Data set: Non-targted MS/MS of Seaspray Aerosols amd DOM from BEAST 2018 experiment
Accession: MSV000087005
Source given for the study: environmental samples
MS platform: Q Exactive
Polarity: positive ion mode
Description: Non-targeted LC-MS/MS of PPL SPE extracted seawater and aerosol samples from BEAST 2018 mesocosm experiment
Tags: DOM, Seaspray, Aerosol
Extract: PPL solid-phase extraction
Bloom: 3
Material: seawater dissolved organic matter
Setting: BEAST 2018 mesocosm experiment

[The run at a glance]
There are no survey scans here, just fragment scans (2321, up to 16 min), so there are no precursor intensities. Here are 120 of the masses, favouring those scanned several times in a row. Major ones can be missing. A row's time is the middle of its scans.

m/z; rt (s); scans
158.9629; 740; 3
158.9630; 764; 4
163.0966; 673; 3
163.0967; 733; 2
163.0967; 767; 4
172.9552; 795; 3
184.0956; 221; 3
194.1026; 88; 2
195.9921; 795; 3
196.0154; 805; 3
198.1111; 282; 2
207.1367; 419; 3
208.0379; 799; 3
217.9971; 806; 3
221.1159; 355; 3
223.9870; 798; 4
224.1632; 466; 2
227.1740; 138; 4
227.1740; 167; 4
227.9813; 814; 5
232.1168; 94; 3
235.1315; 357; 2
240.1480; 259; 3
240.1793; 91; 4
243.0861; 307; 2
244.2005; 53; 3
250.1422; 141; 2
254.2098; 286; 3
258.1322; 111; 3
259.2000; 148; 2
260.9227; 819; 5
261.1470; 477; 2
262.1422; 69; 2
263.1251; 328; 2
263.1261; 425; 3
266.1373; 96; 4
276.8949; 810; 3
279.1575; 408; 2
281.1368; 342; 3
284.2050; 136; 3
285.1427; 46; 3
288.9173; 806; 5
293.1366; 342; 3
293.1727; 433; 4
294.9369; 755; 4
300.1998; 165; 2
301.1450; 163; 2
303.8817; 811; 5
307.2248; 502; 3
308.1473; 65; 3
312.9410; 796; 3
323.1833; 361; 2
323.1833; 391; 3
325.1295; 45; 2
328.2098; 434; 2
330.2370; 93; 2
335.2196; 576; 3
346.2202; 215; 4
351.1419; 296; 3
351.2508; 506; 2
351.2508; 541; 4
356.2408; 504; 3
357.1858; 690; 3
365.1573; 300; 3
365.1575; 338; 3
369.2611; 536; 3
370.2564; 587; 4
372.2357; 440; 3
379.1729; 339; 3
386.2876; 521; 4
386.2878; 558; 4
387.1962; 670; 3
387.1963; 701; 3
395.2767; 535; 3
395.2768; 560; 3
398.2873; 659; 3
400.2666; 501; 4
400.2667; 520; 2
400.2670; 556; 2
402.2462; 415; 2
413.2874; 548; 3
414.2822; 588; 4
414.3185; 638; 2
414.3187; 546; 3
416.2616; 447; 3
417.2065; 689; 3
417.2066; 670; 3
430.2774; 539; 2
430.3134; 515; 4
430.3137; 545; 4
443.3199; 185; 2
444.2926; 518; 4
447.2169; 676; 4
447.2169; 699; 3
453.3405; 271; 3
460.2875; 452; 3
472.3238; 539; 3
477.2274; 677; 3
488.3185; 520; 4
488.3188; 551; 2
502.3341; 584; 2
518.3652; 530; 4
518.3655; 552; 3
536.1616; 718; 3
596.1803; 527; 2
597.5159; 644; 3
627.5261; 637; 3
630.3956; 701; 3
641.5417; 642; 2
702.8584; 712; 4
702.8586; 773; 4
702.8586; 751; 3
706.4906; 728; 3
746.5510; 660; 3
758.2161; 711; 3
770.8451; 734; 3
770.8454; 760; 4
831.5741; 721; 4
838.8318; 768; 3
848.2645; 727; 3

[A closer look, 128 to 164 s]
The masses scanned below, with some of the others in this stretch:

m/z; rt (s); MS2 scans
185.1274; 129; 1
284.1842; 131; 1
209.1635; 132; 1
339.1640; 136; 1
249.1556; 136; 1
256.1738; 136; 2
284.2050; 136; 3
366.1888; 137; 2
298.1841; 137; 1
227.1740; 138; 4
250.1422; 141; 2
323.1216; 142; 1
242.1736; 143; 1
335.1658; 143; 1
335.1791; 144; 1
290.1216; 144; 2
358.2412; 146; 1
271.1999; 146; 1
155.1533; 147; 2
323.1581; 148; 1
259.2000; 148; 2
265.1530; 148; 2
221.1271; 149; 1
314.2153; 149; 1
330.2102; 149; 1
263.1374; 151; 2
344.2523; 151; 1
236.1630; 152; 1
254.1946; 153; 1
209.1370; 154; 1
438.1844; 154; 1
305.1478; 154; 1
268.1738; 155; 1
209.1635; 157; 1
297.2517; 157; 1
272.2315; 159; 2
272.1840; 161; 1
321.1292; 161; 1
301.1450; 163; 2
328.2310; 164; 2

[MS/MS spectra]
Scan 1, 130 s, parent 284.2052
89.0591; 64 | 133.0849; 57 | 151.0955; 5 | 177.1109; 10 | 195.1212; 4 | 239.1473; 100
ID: [M+NH4]+ of C12H26O6; best candidate, uncertain: 3,6,9,12,15-Pentaoxaheptadecan-1-ol, CCOCCOCCOCCOCCOCCO. (p = 0.55).
Assigned peaks:
  89.0591: C4H9O2+
  133.0849: C6H13O3+
  151.0955: C6H15O4+
  195.1212: C8H19O5+ (loss of C4H11NO)
  239.1473: C10H23O6+ (loss of C2H7N)
Candidates for C12H26O6 [M+NH4]+, with the chance of each:
  3,6,9,12,15-Pentaoxaheptadecan-1-ol, CCOCCOCCOCCOCCOCCO (0.55)
  something else (0.45)

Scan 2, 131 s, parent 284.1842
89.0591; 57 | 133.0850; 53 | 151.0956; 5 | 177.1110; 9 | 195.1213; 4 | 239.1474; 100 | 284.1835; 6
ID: Low-mass fragments fit 133.0850 C6H13O3+, 89.0591 C4H9O2+.

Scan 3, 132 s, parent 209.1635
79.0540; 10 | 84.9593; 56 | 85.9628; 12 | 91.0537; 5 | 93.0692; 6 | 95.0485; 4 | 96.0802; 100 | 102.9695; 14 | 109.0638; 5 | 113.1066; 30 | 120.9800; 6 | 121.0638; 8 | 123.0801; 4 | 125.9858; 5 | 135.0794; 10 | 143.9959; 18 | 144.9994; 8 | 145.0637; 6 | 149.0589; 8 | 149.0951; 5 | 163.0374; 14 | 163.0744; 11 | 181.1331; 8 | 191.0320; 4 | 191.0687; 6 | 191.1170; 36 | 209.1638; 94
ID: Composition C12H21N2O+; not identified further. This ion alone may not settle the call.

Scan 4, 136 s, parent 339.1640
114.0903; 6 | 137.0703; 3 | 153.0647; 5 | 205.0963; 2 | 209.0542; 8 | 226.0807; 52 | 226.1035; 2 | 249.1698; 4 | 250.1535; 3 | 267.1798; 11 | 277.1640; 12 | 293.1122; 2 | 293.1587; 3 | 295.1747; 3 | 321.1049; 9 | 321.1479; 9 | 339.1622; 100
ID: Ion formula probably C15H23N4O5+. This scan alone may not settle the call. (p = 0.80).
Assigned peaks:
  114.0903: C6H12NO+
  137.0703: C7H9N2O+
  153.0647: C7H9N2O2+
  205.0963: C11H13N2O2+
  209.0542: C9H9N2O4+
  226.0807: C9H12N3O4+
  249.1698: C13H21N4O+ (loss of C2H2O4)
  250.1535: C13H20N3O2+ (loss of C2H3NO3)
  267.1798: C13H23N4O2+ (loss of C2O3)
  277.1640: C14H21N4O2+ (loss of CH2O3)
  293.1122: C14H17N2O5+ (loss of CH6N2)
  293.1587: C14H21N4O3+ (loss of CH2O2)
  295.1747: C14H23N4O3+ (loss of CO2)
  339.1622: precursor

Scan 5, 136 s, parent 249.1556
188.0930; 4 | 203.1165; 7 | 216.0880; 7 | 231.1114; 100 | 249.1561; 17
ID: Composition C12H22N2NaO2+; not identified further. This ion alone may not settle the call. Some main peaks are unassigned, so the spectrum may be mixed.

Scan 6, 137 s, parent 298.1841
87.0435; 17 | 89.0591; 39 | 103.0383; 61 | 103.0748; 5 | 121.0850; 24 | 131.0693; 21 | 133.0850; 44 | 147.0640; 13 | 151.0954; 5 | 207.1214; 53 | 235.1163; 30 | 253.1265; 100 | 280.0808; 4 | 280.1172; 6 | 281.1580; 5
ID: Likely formula C12H24O7 ([M+NH4]+, ion C12H28NO7+). (p = 0.79).
Assigned peaks:
  87.0435: C4H7O2+
  89.0591: C4H9O2+
  103.0383: C4H7O3+
  103.0748: C5H11O2+
  121.0850: C5H13O3+
  131.0693: C6H11O3+
  133.0850: C6H13O3+
  147.0640: C6H11O4+
  151.0954: C6H15O4+
  207.1214: C9H19O5+ (loss of C3H9NO2)
  235.1163: C10H19O6+
  253.1265: C10H21O7+ (loss of C2H7N)
  281.1580: C12H25O7+ (loss of NH3)
Candidates for C12H24O7 [M+NH4]+, with the chance of each:
  CCOC(=O)COCCOCCOCCOCCO (0.26)
  something else (0.74)

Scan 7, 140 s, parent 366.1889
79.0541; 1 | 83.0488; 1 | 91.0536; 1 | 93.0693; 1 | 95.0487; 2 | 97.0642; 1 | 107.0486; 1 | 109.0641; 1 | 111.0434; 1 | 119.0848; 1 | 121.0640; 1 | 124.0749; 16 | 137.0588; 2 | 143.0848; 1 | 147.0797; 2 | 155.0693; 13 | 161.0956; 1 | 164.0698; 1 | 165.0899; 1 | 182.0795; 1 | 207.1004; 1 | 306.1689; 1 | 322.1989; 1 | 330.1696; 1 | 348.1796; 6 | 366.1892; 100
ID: Ion formula probably C19H28NO6+. (p = 0.65).
Assigned peaks:
  79.0541: C6H7+
  83.0488: C5H7O+
  91.0536: C7H7+
  93.0693: C7H9+
  95.0487: C6H7O+
  97.0642: C6H9O+
  107.0486: C7H7O+
  109.0641: C7H9O+
  111.0434: C6H7O2+
  119.0848: C9H11+
  121.0640: C8H9O+
  124.0749: C7H10NO+
  137.0588: C8H9O2+
  143.0848: C11H11+
  147.0797: C10H11O+
  155.0693: C8H11O3+
  161.0956: C11H13O+
  164.0698: C9H10NO2+
  165.0899: C10H13O2+
  182.0795: C9H12NO3+
  207.1004: C12H15O3+
  306.1689: C17H24NO4+ (loss of C2H4O2)
  322.1989: C18H28NO4+ (loss of CO2)
  366.1892: precursor

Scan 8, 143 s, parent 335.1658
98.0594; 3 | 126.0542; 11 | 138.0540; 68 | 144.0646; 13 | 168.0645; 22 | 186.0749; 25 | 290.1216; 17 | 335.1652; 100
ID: Composition C13H28NaO8+; not identified further. This ion alone may not settle the call.

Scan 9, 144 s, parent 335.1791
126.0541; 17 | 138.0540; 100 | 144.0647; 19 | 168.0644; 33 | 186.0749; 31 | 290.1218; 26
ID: Ion formula probably C14H27N2O7+. (p = 0.77). Likely class: Organooxygen compounds.
Assigned peaks:
  126.0541: C6H8NO2+
  138.0540: C7H8NO2+
  144.0647: C6H10NO3+
  168.0644: C8H10NO3+
  186.0749: C8H12NO4+
  290.1218: C12H20NO7+ (loss of C2H7N)

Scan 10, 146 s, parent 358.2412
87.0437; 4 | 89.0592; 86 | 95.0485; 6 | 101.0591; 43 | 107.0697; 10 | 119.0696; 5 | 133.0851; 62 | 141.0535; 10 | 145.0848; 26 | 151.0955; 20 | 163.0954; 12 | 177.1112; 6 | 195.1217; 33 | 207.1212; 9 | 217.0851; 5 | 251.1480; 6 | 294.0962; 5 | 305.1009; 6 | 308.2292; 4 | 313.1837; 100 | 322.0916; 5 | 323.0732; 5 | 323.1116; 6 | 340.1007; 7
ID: Likely formula C15H32O8 ([M+NH4]+, ion C15H36NO8+). (p = 0.83).
Assigned peaks:
  87.0437: C4H7O2+
  89.0592: C4H9O2+
  95.0485: C6H7O+
  101.0591: C5H9O2+
  107.0697: C4H11O3+
  119.0696: C5H11O3+
  133.0851: C6H13O3+
  141.0535: C7H9O3+
  145.0848: C7H13O3+
  151.0955: C6H15O4+
  163.0954: C7H15O4+
  177.1112: C8H17O4+
  195.1217: C8H19O5+
  313.1837: C13H29O8+ (loss of C2H7N)

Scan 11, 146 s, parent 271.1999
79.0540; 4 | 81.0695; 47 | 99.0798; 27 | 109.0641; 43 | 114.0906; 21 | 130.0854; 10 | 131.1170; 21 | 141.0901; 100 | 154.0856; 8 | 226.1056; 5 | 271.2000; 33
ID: Likely formula C14H26N2O3 ([M+H]+, ion C14H27N2O3+). (p = 0.87).
Assigned peaks:
  79.0540: C6H7+
  81.0695: C6H9+
  99.0798: C6H11O+
  109.0641: C7H9O+
  114.0906: C6H12NO+
  130.0854: C6H12NO2+
  131.1170: C6H15N2O+
  141.0901: C8H13O2+
  154.0856: C8H12NO2+
  271.2000: precursor

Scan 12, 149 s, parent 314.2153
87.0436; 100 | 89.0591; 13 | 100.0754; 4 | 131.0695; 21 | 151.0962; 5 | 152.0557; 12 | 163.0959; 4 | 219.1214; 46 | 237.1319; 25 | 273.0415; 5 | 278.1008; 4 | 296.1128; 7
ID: Ion formula probably C13H32NO7+. The call may need more than this one scan. (p = 0.67).
Assigned peaks:
  87.0436: C4H7O2+
  89.0591: C4H9O2+
  131.0695: C6H11O3+
  151.0962: C6H15O4+
  163.0959: C7H15O4+
  219.1214: C10H19O5+
  237.1319: C10H21O6+
Candidates for C13H28O7 [M+NH4]+, with the chance of each:
  hexaethylene glycol monomethyl ether, COCCOCCOCCOCCOCCOCCO (0.21)
  OCCCOCCOCCOCCOCCOCCO (0.04)
  something else (0.75)

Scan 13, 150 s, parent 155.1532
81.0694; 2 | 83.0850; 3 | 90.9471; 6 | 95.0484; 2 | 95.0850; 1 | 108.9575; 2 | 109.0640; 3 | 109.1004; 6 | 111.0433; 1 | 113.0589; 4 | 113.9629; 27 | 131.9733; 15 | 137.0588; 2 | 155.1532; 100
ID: Low-mass fragments fit 109.1004 C8H13+, 83.0850 C6H11+, 81.0694 C6H9+.

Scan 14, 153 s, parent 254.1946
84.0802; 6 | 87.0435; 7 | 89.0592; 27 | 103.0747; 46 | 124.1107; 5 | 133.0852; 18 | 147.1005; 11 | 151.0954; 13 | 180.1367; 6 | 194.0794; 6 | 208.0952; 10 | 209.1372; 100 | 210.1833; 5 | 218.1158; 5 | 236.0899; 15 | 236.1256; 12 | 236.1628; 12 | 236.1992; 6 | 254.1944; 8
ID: Likely formula C11H24O5 ([M+NH4]+, ion C11H28NO5+). (p = 0.84).
Assigned peaks:
  87.0435: C4H7O2+
  89.0592: C4H9O2+
  103.0747: C5H11O2+
  133.0852: C6H13O3+
  151.0954: C6H15O4+
  209.1372: C9H21O5+ (loss of C2H7N)
  254.1944: precursor

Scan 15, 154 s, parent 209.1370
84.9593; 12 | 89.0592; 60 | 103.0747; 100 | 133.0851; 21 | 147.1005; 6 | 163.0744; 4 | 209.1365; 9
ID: Likely COCCOCCOCCOCCO (C9H20O5, [M+H]+). (p = 0.81). Likely class: Organooxygen compounds.
Assigned peaks:
  89.0592: C4H9O2+
  103.0747: C5H11O2+ (piece *CCOCCOC)
  133.0851: C6H13O3+ (loss of C3H8O2)
  147.1005: C7H15O3+ (piece *CCOCCOCCOC)
  209.1365: precursor
Candidates for C9H20O5 [M+H]+, with the chance of each:
  COCCOCCOCCOCCO (0.81)
  something else (0.19)

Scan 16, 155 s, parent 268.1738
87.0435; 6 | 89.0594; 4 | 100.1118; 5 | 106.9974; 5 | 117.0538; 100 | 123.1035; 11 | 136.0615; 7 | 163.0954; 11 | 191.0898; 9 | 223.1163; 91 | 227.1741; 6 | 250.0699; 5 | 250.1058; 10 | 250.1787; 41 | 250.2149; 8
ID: Likely formula C11H22O6 ([M+NH4]+, ion C11H26NO6+). This scan alone may not settle the call. (p = 0.73).
Assigned peaks:
  87.0435: C4H7O2+
  89.0594: C4H9O2+
  106.9974: C2H3O5+
  117.0538: C5H9O3+
  163.0954: C7H15O4+
  191.0898: C8H15O5+
  223.1163: C9H19O6+ (loss of C2H7N)

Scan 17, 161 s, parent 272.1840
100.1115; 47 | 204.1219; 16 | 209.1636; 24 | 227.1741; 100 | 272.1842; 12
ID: Precursor loses C5H8 to 204.1219. Low-mass fragments fit 100.1115 C6H14N+.

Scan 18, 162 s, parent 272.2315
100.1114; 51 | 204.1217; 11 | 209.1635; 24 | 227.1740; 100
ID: Precursor loses C2H7N to 227.1740. Candidate ion formulas, none certain: C14H30N3O2+ 0.82. The first would be C14H29N3O2 as [M+H]+. Assuming C14H30N3O2+: assigned product ions: 227.1740 C12H23N2O2+, 209.1635 C12H21N2O+, 100.1114 C6H14N+.

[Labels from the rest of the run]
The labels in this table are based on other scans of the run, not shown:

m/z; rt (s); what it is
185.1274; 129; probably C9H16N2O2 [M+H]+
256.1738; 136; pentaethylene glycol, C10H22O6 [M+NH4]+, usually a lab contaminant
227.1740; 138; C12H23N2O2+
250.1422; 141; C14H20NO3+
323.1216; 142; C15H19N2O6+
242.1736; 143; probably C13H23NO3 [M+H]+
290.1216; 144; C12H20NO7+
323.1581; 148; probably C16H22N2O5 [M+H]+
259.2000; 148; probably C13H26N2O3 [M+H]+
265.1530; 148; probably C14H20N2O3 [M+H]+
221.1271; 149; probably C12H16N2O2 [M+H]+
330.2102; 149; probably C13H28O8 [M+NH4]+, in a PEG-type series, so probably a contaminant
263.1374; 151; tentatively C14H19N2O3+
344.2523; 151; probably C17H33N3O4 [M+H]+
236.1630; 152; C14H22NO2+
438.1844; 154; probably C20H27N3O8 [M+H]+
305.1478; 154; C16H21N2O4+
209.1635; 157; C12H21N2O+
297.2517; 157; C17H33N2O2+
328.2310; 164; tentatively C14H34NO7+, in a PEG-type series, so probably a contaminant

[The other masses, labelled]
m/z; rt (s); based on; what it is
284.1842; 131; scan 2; no label
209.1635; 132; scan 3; probably C12H21N2O+
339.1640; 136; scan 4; tentatively C15H23N4O5+
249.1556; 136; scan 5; probably C12H22N2NaO2+ (the spectrum may be mixed)
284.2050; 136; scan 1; tentatively 3,6,9,12,15-Pentaoxaheptadecan-1-ol, C12H26O6 [M+NH4]+, usually a lab contaminant
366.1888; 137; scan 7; tentatively C19H28NO6+
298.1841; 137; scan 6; probably C12H24O7 [M+NH4]+
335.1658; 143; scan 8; probably C13H28NaO8+
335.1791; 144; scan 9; tentatively C14H27N2O7+
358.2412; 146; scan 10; probably C15H32O8 [M+NH4]+
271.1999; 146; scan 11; probably C14H26N2O3 [M+H]+
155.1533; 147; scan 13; no label
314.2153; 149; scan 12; tentatively C13H32NO7+
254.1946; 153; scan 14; probably C11H24O5 [M+NH4]+
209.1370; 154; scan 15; likely COCCOCCOCCOCCO, C9H20O5 [M+H]+, usually a lab contaminant
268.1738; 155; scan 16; probably C11H22O6 [M+NH4]+
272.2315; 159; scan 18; no label
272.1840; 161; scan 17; no label
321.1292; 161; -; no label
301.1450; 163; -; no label